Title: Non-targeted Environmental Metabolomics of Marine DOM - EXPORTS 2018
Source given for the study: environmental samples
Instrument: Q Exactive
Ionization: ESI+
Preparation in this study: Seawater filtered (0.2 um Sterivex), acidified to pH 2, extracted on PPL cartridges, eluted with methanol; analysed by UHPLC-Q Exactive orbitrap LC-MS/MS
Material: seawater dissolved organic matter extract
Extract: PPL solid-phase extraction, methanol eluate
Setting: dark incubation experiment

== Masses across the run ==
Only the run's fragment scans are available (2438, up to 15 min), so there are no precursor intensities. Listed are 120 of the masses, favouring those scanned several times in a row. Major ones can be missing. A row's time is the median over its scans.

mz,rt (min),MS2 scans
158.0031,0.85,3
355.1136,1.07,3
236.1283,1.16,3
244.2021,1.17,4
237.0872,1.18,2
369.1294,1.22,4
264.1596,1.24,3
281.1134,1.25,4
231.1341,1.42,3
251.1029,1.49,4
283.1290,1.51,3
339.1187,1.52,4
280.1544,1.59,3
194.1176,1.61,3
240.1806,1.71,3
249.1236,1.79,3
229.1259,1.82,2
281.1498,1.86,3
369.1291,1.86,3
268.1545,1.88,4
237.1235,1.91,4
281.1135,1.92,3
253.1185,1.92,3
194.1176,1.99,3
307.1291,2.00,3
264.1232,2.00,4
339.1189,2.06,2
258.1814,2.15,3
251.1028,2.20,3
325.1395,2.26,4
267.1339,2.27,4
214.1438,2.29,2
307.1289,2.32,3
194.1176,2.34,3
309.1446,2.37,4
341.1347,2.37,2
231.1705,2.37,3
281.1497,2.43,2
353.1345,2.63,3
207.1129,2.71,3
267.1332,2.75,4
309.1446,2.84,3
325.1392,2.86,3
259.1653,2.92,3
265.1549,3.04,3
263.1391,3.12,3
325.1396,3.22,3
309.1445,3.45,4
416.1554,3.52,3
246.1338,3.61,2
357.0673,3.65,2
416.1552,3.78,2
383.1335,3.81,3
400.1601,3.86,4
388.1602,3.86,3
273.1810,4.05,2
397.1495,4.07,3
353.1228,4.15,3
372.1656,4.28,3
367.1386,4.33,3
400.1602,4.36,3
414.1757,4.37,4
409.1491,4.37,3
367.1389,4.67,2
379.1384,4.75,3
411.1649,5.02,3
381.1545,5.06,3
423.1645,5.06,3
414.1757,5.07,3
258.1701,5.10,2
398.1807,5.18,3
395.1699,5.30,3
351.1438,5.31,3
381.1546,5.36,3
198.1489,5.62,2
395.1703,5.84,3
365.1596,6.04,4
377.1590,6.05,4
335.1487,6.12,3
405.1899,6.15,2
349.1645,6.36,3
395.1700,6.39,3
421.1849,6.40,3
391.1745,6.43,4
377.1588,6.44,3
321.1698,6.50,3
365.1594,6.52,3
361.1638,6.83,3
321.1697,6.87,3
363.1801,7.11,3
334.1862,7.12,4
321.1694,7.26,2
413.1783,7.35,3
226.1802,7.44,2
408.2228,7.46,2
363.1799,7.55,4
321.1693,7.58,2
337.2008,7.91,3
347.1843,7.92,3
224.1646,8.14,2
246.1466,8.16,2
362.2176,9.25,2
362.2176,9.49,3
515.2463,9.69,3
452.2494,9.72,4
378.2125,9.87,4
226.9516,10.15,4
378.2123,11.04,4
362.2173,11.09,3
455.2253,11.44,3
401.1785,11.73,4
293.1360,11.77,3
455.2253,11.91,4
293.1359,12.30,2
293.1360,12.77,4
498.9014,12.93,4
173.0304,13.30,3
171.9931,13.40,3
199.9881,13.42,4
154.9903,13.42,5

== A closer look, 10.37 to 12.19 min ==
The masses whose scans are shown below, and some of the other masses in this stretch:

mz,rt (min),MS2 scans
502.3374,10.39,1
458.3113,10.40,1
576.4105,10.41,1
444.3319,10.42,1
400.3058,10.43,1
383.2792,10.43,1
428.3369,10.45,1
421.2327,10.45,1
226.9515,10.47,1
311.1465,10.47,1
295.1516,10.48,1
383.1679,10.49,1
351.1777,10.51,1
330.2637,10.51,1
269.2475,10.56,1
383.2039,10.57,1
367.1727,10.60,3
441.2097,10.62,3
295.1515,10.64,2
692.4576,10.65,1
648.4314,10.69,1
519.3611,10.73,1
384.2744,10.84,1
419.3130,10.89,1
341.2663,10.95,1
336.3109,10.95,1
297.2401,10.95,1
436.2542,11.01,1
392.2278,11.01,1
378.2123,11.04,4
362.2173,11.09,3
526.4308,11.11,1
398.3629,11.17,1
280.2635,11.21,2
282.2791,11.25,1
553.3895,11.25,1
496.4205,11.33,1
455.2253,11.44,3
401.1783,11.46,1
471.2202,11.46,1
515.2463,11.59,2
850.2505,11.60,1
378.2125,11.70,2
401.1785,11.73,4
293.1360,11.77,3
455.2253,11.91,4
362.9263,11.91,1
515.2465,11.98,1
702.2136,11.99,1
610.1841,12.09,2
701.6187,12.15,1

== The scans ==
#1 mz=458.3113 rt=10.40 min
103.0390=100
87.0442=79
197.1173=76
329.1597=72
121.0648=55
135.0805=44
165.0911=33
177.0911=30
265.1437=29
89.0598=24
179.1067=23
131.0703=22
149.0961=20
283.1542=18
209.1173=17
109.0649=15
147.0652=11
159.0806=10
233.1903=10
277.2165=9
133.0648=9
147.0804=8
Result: C24H44NO7+; most likely C24H40O7 as [M+NH4]+. No structure assigned. (p = 0.83).
Ranked candidates for C24H40O7 [M+NH4]+:
CC(C)(C)CC(C)(C)c1ccc(OCCOCCOCCOCCOCC(=O)O)cc1 (in silico) 0.12
CCCCCC(C)(C)c1ccc(OCCOCCOCCOCCOCC(=O)O)cc1 0.10
other 0.78
Peak assignments:
87.0442 C4H7O2+
103.0390 C4H7O3+
109.0649 C7H9O+
121.0648 C8H9O+
131.0703 C6H11O3+
133.0648 C9H9O+
135.0805 C9H11O+
147.0652 C6H11O4+
147.0804 C10H11O+
149.0961 C10H13O+
159.0806 C11H11O+
165.0911 C10H13O2+
177.0911 C11H13O2+
179.1067 C11H15O2+
197.1173 C11H17O3+
209.1173 C12H17O3+
233.1903 C16H25O+
277.2165 C18H29O2+ (loss of C6H15NO5)
283.1542 C15H23O5+ (loss of C9H21NO2)
329.1597 C16H25O7+ (loss of C8H19N)

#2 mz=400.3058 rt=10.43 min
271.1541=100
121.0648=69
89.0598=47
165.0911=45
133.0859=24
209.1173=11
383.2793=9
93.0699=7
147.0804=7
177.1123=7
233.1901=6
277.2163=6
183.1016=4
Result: [M+NH4]+ of C22H38O5, probably Triton X-45(n=4), CC(C)(C)CC(C)(C)c1ccc(OCCOCCOCCOCCO)cc1. (p = 0.79). Class: Benzene and substituted derivatives.
Ranked candidates for C22H38O5 [M+NH4]+:
Triton X-45(n=4), CC(C)(C)CC(C)(C)c1ccc(OCCOCCOCCOCCO)cc1 0.79
other 0.21
Peak assignments:
93.0699 C7H9+
121.0648 C8H9O+
147.0804 C10H11O+
165.0911 C10H13O2+
183.1016 C10H15O3+
209.1173 C12H17O3+
271.1541 C14H23O5+ (*c1ccc(OCCOCCOCCOCCO)cc1)
383.2793 C22H39O5+ (loss of NH3)

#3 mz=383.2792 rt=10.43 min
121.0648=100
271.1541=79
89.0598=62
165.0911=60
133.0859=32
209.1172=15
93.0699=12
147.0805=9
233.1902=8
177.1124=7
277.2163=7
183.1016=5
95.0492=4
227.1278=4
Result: Comes out with scan 2, and together they fit one molecule, C22H38O5, as [M+NH4]+ there and [M+H]+ here. The ion is then C22H39O5+.
Peak assignments:
93.0699 C7H9+
121.0648 C8H9O+
147.0805 C10H11O+
165.0911 C10H13O2+
183.1016 C10H15O3+
209.1172 C12H17O3+ (loss of C10H22O2)
233.1902 C16H25O+ (loss of C6H14O4)
271.1541 C14H23O5+ (loss of C8H16)
277.2163 C18H29O2+ (loss of C4H10O3)

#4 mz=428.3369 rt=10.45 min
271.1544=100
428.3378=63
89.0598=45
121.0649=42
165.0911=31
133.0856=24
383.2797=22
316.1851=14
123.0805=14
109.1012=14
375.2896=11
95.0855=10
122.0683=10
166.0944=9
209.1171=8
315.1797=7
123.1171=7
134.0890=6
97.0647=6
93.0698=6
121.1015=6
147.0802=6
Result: C24H46NO5+; most likely C24H42O5 as [M+NH4]+. No structure assigned. (p = 0.90).
Peak assignments:
93.0698 C7H9+
95.0855 C7H11+
97.0647 C6H9O+
109.1012 C8H13+
121.0649 C8H9O+
121.1015 C9H13+
123.1171 C9H15+
147.0802 C10H11O+
165.0911 C10H13O2+
209.1171 C12H17O3+
271.1544 C14H23O5+ (loss of C10H23N)
375.2896 C24H39O3+ (loss of 2 H2O + NH3)
383.2797 C22H39O5+ (loss of C2H7N)
428.3378 C24H46NO5+ precursor

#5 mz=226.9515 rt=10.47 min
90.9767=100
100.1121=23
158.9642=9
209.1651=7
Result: Reads as salt cluster ion. (p = 0.80)

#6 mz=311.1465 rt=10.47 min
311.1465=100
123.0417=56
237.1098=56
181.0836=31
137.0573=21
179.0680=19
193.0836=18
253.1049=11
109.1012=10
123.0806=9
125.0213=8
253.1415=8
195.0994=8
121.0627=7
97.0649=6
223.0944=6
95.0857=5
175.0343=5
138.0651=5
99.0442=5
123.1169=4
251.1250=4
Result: C14H24NaO6+; most likely C14H24O6 as [M+Na]+. No structure assigned. (p = 0.86).
Peak assignments:
95.0857 C7H11+
97.0649 C6H9O+
99.0442 C5H7O2+
109.1012 C8H13+
121.0627 C6H10NaO+ (loss of C8H14O5)
123.0417 C5H8NaO2+ (loss of C9H16O4)
123.1169 C9H15+ (loss of C5H9NaO6)
125.0213 C4H6NaO3+ (loss of C10H18O3)
137.0573 C6H10NaO2+ (loss of C8H14O4)
179.0680 C8H12NaO3+ (loss of C6H12O3)
181.0836 C8H14NaO3+ (loss of C6H10O3)
193.0836 C9H14NaO3+ (loss of C5H10O3)
195.0994 C9H16NaO3+ (loss of C5H8O3)
223.0944 C10H16NaO4+ (loss of C4H8O2)
237.1098 C11H18NaO4+ (loss of C3H6O2)
251.1250 C12H20NaO4+ (loss of C2H4O2)
253.1049 C11H18NaO5+ (loss of C3H6O)
253.1415 C12H22NaO4+ (loss of C2H2O2)
311.1465 C14H24NaO6+ precursor

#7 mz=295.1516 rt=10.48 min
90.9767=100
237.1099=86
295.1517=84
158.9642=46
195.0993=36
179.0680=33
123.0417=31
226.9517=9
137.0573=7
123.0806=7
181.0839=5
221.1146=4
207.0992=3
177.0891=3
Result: Ion formula probably C14H24NaO5+. (p = 0.58).
Peak assignments:
123.0417 C5H8NaO2+ (loss of C9H16O3)
137.0573 C6H10NaO2+ (loss of C8H14O3)
179.0680 C8H12NaO3+ (loss of C6H12O2)
181.0839 C8H14NaO3+ (loss of C6H10O2)
195.0993 C9H16NaO3+ (loss of C5H8O2)
237.1099 C11H18NaO4+ (loss of C3H6O)
295.1517 C14H24NaO5+ precursor

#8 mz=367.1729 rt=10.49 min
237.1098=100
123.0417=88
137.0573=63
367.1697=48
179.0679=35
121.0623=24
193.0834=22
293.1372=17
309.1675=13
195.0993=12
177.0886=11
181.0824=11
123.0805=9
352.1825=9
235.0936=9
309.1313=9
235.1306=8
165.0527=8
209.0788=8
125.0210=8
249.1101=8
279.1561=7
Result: C17H28NaO7+; most likely C17H28O7 as [M+Na]+. No structure assigned. (p = 0.84).
Peak assignments:
121.0623 C6H10NaO+
123.0417 C5H8NaO2+
125.0210 C4H6NaO3+
137.0573 C6H10NaO2+
165.0527 C7H10NaO3+
177.0886 C9H14NaO2+ (loss of C8H14O5)
179.0679 C8H12NaO3+ (loss of C9H16O4)
193.0834 C9H14NaO3+ (loss of C8H14O4)
195.0993 C9H16NaO3+ (loss of C8H12O4)
209.0788 C9H14NaO4+ (loss of C8H14O3)
235.0936 C11H16NaO4+ (loss of C6H12O3)
235.1306 C12H20NaO3+ (loss of C5H8O4)
237.1098 C11H18NaO4+ (loss of C6H10O3)
249.1101 C12H18NaO4+ (loss of C5H10O3)
279.1561 C14H24NaO4+ (loss of C3H4O3)
309.1313 C14H22NaO6+ (loss of C3H6O)
309.1675 C15H26NaO5+ (loss of C2H2O2)
367.1697 C17H28NaO7+ precursor

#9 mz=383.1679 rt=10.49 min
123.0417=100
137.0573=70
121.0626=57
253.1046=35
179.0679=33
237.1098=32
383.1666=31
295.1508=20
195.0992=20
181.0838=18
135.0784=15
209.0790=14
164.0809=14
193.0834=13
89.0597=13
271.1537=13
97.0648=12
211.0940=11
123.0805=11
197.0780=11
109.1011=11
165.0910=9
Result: C17H28NaO8+; most likely C17H28O8 as [M+Na]+. No structure assigned. (p = 0.82).
Peak assignments:
89.0597 C4H9O2+
97.0648 C6H9O+
109.1011 C8H13+
121.0626 C6H10NaO+
123.0417 C5H8NaO2+
135.0784 C7H12NaO+
137.0573 C6H10NaO2+
165.0910 C10H13O2+
179.0679 C8H12NaO3+
181.0838 C8H14NaO3+
193.0834 C9H14NaO3+ (loss of C8H14O5)
195.0992 C9H16NaO3+ (loss of C8H12O5)
197.0780 C8H14NaO4+ (loss of C9H14O4)
209.0790 C9H14NaO4+ (loss of C8H14O4)
211.0940 C9H16NaO4+ (loss of C8H12O4)
237.1098 C11H18NaO4+ (loss of C6H10O4)
253.1046 C11H18NaO5+ (loss of C6H10O3)
271.1537 C14H23O5+ (loss of C3H5NaO3)
295.1508 C14H24NaO5+ (loss of C3H4O3)
383.1666 C17H28NaO8+ precursor

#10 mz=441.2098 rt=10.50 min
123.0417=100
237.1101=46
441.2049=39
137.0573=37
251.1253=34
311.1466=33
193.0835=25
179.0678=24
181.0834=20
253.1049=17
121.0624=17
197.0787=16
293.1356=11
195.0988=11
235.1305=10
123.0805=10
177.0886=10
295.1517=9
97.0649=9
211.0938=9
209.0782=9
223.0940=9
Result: C20H34NaO9+; most likely C20H34O9 as [M+Na]+. No structure assigned. (p = 0.87).
Peak assignments:
97.0649 C6H9O+
121.0624 C6H10NaO+
123.0417 C5H8NaO2+
137.0573 C6H10NaO2+
177.0886 C9H14NaO2+
179.0678 C8H12NaO3+
181.0834 C8H14NaO3+
193.0835 C9H14NaO3+
195.0988 C9H16NaO3+
197.0787 C8H14NaO4+
209.0782 C9H14NaO4+
211.0938 C9H16NaO4+
223.0940 C10H16NaO4+
235.1305 C12H20NaO3+
237.1101 C11H18NaO4+
251.1253 C12H20NaO4+ (loss of C8H14O5)
253.1049 C11H18NaO5+ (loss of C9H16O4)
293.1356 C14H22NaO5+ (loss of C6H12O4)
295.1517 C14H24NaO5+ (loss of C6H10O4)
311.1466 C14H24NaO6+ (loss of C6H10O3)
441.2049 C20H34NaO9+ precursor

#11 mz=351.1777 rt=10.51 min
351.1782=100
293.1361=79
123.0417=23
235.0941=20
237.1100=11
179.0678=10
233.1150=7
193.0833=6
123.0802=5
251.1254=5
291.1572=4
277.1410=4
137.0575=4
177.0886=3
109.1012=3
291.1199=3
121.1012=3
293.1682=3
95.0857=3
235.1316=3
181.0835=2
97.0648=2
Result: C17H28NaO6+; most likely C17H28O6 as [M+Na]+. No structure assigned. (p = 0.87).
Peak assignments:
123.0417 C5H8NaO2+
137.0575 C6H10NaO2+
177.0886 C9H14NaO2+ (loss of C8H14O4)
179.0678 C8H12NaO3+ (loss of C9H16O3)
193.0833 C9H14NaO3+ (loss of C8H14O3)
233.1150 C12H18NaO3+ (loss of C5H10O3)
235.0941 C11H16NaO4+ (loss of C6H12O2)
237.1100 C11H18NaO4+ (loss of C6H10O2)
251.1254 C12H20NaO4+ (loss of C5H8O2)
277.1410 C14H22NaO4+ (loss of C3H6O2)
291.1572 C15H24NaO4+ (loss of C2H4O2)
293.1361 C14H22NaO5+ (loss of C3H6O)
351.1782 C17H28NaO6+ precursor

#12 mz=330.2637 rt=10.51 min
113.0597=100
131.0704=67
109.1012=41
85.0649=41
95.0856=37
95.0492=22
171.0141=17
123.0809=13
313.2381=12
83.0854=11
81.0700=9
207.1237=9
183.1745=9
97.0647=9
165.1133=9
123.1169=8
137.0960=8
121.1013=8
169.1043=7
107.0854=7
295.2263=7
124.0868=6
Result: The ion is C18H36NO4+. (p = 1.00).
Peak assignments:
81.0700 C6H9+
83.0854 C6H11+
85.0649 C5H9O+
95.0492 C6H7O+
95.0856 C7H11+
97.0647 C6H9O+
107.0854 C8H11+
109.1012 C8H13+
113.0597 C6H9O2+
121.1013 C9H13+
123.1169 C9H15+
131.0704 C6H11O3+ (loss of C12H25NO)
137.0960 C9H13O+
183.1745 C12H23O+ (loss of C6H13NO3)
295.2263 C18H31O3+ (loss of H2O + NH3)
313.2381 C18H33O4+ (loss of NH3)

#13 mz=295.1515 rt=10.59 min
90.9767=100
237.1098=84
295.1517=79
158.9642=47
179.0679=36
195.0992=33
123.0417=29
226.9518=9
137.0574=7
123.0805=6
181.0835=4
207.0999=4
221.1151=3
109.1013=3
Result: Ion formula probably C14H24NaO5+. (p = 0.58).
Peak assignments:
123.0417 C5H8NaO2+ (loss of C9H16O3)
137.0574 C6H10NaO2+ (loss of C8H14O3)
179.0679 C8H12NaO3+ (loss of C6H12O2)
181.0835 C8H14NaO3+ (loss of C6H10O2)
195.0992 C9H16NaO3+ (loss of C5H8O2)
237.1098 C11H18NaO4+ (loss of C3H6O)
295.1517 C14H24NaO5+ precursor

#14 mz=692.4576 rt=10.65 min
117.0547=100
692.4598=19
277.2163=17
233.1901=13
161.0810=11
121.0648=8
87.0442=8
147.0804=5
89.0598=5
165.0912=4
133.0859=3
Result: C35H66NO12+; most likely C35H62O12 as [M+NH4]+. No structure assigned. (p = 0.98). Class: Benzene and substituted derivatives.
Ranked candidates for C35H62O12 [M+NH4]+:
COC(=O)COCCOCCOCCOCCOCCOCCOCCOCCOCCOc1ccc(C(C)(C)CC(C)(C)C)cc1 (in silico) 0.20
CCCCCCCCc1ccc(OCCOCCOCCOCCOCCOCCOCCOCCOCCOCC(=O)OC)cc1 0.06
other 0.74
Peak assignments:
87.0442 C4H7O2+
89.0598 C4H9O2+
117.0547 C5H9O3+
121.0648 C8H9O+
147.0804 C10H11O+
161.0810 C7H13O4+
165.0912 C10H13O2+
233.1901 C16H25O+
277.2163 C18H29O2+
692.4598 C35H66NO12+ precursor

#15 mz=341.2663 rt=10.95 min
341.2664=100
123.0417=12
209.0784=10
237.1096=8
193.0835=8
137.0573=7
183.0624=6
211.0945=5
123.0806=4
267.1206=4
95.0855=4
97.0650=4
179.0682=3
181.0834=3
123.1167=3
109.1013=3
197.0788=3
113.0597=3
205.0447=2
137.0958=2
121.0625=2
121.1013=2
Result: C18H38NaO4+; most likely C18H38O4 as [M+Na]+. No structure assigned. (p = 0.92). Class: Organooxygen compounds. This ion alone may not settle the call.
Peak assignments:
95.0855 C7H11+
97.0650 C6H9O+
109.1013 C8H13+
113.0597 C6H9O2+
121.1013 C9H13+
123.1167 C9H15+
137.0958 C9H13O+
341.2664 C18H38NaO4+ precursor

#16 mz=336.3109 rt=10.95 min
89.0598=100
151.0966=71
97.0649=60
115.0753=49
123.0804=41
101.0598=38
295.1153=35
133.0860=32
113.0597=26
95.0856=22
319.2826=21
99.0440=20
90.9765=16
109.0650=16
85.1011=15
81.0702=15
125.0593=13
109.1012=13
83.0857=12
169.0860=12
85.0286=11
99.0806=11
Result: Elutes with scan 15, and the two masses fit one molecule, C18H38O4, as [M+Na]+ there and [M+NH4]+ here. Likely Triethylene Glycol Monododecyl Ether, CCCCCCCCCCCCOCCOCCOCCO or a close isomer (C18H38O4, [M+NH4]+). (p = 0.79).
Ranked candidates for C18H38O4 [M+NH4]+:
Triethylene Glycol Monododecyl Ether, CCCCCCCCCCCCOCCOCCOCCO 0.35
other 0.65
Peak assignments:
81.0702 C6H9+
83.0857 C6H11+
85.0286 C4H5O2+
85.1011 C6H13+
95.0856 C7H11+
97.0649 C6H9O+
99.0440 C5H7O2+
99.0806 C6H11O+
101.0598 C5H9O2+
109.0650 C7H9O+
109.1012 C8H13+
113.0597 C6H9O2+
115.0753 C6H11O2+
151.0966 C6H15O4+ (loss of C12H27N)

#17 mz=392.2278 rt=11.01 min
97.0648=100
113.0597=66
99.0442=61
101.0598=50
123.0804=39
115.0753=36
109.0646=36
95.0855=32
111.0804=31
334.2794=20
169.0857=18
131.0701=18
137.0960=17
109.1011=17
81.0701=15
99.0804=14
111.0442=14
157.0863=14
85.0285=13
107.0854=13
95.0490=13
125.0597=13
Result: C18H34NO8+; most likely C18H30O8 as [M+NH4]+. No structure assigned. (p = 0.94).
Ranked candidates for C18H30O8 [M+NH4]+:
CC(OCC1CO1)C(OCC1CO1)C(OCC1CO1)C(C)OCC1CO1 0.07
C(OCC(COCC1CO1)C(COCC1CO1)COCC1CO1)C1CO1 0.04
other 0.89
Peak assignments:
81.0701 C6H9+
85.0285 C4H5O2+
95.0490 C6H7O+
95.0855 C7H11+
97.0648 C6H9O+
99.0442 C5H7O2+
99.0804 C6H11O+
101.0598 C5H9O2+
107.0854 C8H11+
109.0646 C7H9O+
109.1011 C8H13+
111.0442 C6H7O2+
111.0804 C7H11O+
113.0597 C6H9O2+
115.0753 C6H11O2+
125.0597 C7H9O2+
131.0701 C6H11O3+
137.0960 C9H13O+
157.0863 C8H13O3+
169.0857 C9H13O3+

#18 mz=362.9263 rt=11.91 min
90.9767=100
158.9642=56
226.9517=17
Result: Reads as salt cluster ion. (p = 0.94)

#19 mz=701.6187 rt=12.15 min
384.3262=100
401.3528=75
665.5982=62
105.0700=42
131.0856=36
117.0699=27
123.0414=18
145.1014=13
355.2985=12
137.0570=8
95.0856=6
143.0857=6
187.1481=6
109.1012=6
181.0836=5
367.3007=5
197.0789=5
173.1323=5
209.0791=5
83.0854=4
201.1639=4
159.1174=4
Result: Tentatively CCCCCCC(O)CCCCCCCCCCC(=O)NCc1cccc(CNC(=O)CCCCCCCCCCC(O)CCCCCC)c1 or a related isomer (C44H80N2O4, [M+H]+). (p = 0.52). Class: Fatty Acyls.
Peak assignments:
83.0854 C6H11+
95.0856 C7H11+
105.0700 C8H9+
109.1012 C8H13+
117.0699 C9H9+
131.0856 C10H11+
143.0857 C11H11+
145.1014 C11H13+
173.1323 C13H17+
187.1481 C14H19+
367.3007 C26H39O+
384.3262 C26H42NO+
401.3528 C26H45N2O+
665.5982 C44H77N2O2+ (loss of 2 H2O)

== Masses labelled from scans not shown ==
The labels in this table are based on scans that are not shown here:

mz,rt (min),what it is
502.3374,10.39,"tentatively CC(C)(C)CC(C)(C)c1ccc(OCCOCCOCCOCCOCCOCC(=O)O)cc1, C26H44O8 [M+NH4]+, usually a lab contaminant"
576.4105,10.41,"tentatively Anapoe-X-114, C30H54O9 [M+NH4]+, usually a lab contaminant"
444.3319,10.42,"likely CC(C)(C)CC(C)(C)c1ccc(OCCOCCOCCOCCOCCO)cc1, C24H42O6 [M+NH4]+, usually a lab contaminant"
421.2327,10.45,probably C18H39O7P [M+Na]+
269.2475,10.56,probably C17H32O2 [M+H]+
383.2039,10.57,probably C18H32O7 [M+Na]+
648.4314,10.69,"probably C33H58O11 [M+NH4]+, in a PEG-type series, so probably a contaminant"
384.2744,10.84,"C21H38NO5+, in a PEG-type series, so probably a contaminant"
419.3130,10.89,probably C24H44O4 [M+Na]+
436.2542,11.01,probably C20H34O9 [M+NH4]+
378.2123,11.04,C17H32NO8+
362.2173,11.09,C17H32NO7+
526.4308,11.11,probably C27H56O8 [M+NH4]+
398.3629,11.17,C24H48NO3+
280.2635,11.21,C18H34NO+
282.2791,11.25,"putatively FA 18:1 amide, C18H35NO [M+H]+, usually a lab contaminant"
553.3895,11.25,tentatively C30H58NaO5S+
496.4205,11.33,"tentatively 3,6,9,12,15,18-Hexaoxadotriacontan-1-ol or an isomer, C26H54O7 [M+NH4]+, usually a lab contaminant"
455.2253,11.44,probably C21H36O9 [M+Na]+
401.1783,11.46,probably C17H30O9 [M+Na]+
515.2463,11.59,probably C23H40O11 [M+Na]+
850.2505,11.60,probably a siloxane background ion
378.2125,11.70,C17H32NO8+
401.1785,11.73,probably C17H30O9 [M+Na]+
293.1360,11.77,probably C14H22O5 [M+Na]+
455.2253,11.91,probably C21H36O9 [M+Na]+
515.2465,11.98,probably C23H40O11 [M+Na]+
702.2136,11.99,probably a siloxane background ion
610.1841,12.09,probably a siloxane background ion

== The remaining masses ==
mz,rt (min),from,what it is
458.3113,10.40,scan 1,probably C24H40O7 [M+NH4]+
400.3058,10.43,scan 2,"likely Triton X-45(n=4), C22H38O5 [M+NH4]+, usually a lab contaminant"
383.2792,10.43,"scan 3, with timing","probably [M+H]+ of the molecule that gives 400.3058 (likely Triton X-45(n=4)), usually a lab contaminant"
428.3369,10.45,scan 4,probably C24H42O5 [M+NH4]+
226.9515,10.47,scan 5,probably a salt cluster ion
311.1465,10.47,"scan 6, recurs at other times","probably C14H24O6 [M+Na]+ (perhaps background, or a peak's tail)"
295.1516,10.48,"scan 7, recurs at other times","tentatively C14H24NaO5+ (perhaps background, or a peak's tail)"
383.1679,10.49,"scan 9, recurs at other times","probably C17H28O8 [M+Na]+ (perhaps background, or a peak's tail)"
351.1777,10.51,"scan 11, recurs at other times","probably C17H28O6 [M+Na]+ (perhaps background, or a peak's tail)"
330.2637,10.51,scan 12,C18H36NO4+
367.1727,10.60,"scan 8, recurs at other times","probably C17H28O7 [M+Na]+ (perhaps background, or a peak's tail)"
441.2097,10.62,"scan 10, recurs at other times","probably C20H34O9 [M+Na]+ (perhaps background, or a peak's tail)"
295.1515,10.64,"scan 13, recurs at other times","tentatively C14H24NaO5+ (perhaps background, or a peak's tail)"
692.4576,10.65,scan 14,"probably C35H62O12 [M+NH4]+, in a PEG-type series, so probably a contaminant"
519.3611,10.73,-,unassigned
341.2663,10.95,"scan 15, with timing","probably [M+Na]+ of the molecule that gives 336.3109 (likely Triethylene Glycol Monododecyl Ether or an isomer), usually a lab contaminant"
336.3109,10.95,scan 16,"likely Triethylene Glycol Monododecyl Ether or an isomer, C18H38O4 [M+NH4]+, usually a lab contaminant"
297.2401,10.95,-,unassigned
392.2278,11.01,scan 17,probably C18H30O8 [M+NH4]+
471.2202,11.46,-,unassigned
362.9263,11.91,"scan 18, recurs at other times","probably a salt cluster ion (perhaps background, or a peak's tail)"
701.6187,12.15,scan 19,"tentatively CCCCCCC(O)CCCCCCCCCCC(=O)NCc1cccc(CNC(=O)CCCCCCCCCCC(O)CCCCCC)c1 or an isomer, C44H80N2O4 [M+H]+, usually a lab contaminant"

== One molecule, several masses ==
- At 10.43 min, 2 masses probably come from one molecule, likely Triton X-45(n=4) (C22H38O5), usually a lab contaminant: 400.3058 [M+NH4]+ and 383.2792 [M+H]+.
- At 10.95 min, 2 masses probably come from one molecule, likely Triethylene Glycol Monododecyl Ether or an isomer (C18H38O4), usually a lab contaminant: 336.3109 [M+NH4]+ and 341.2663 [M+Na]+.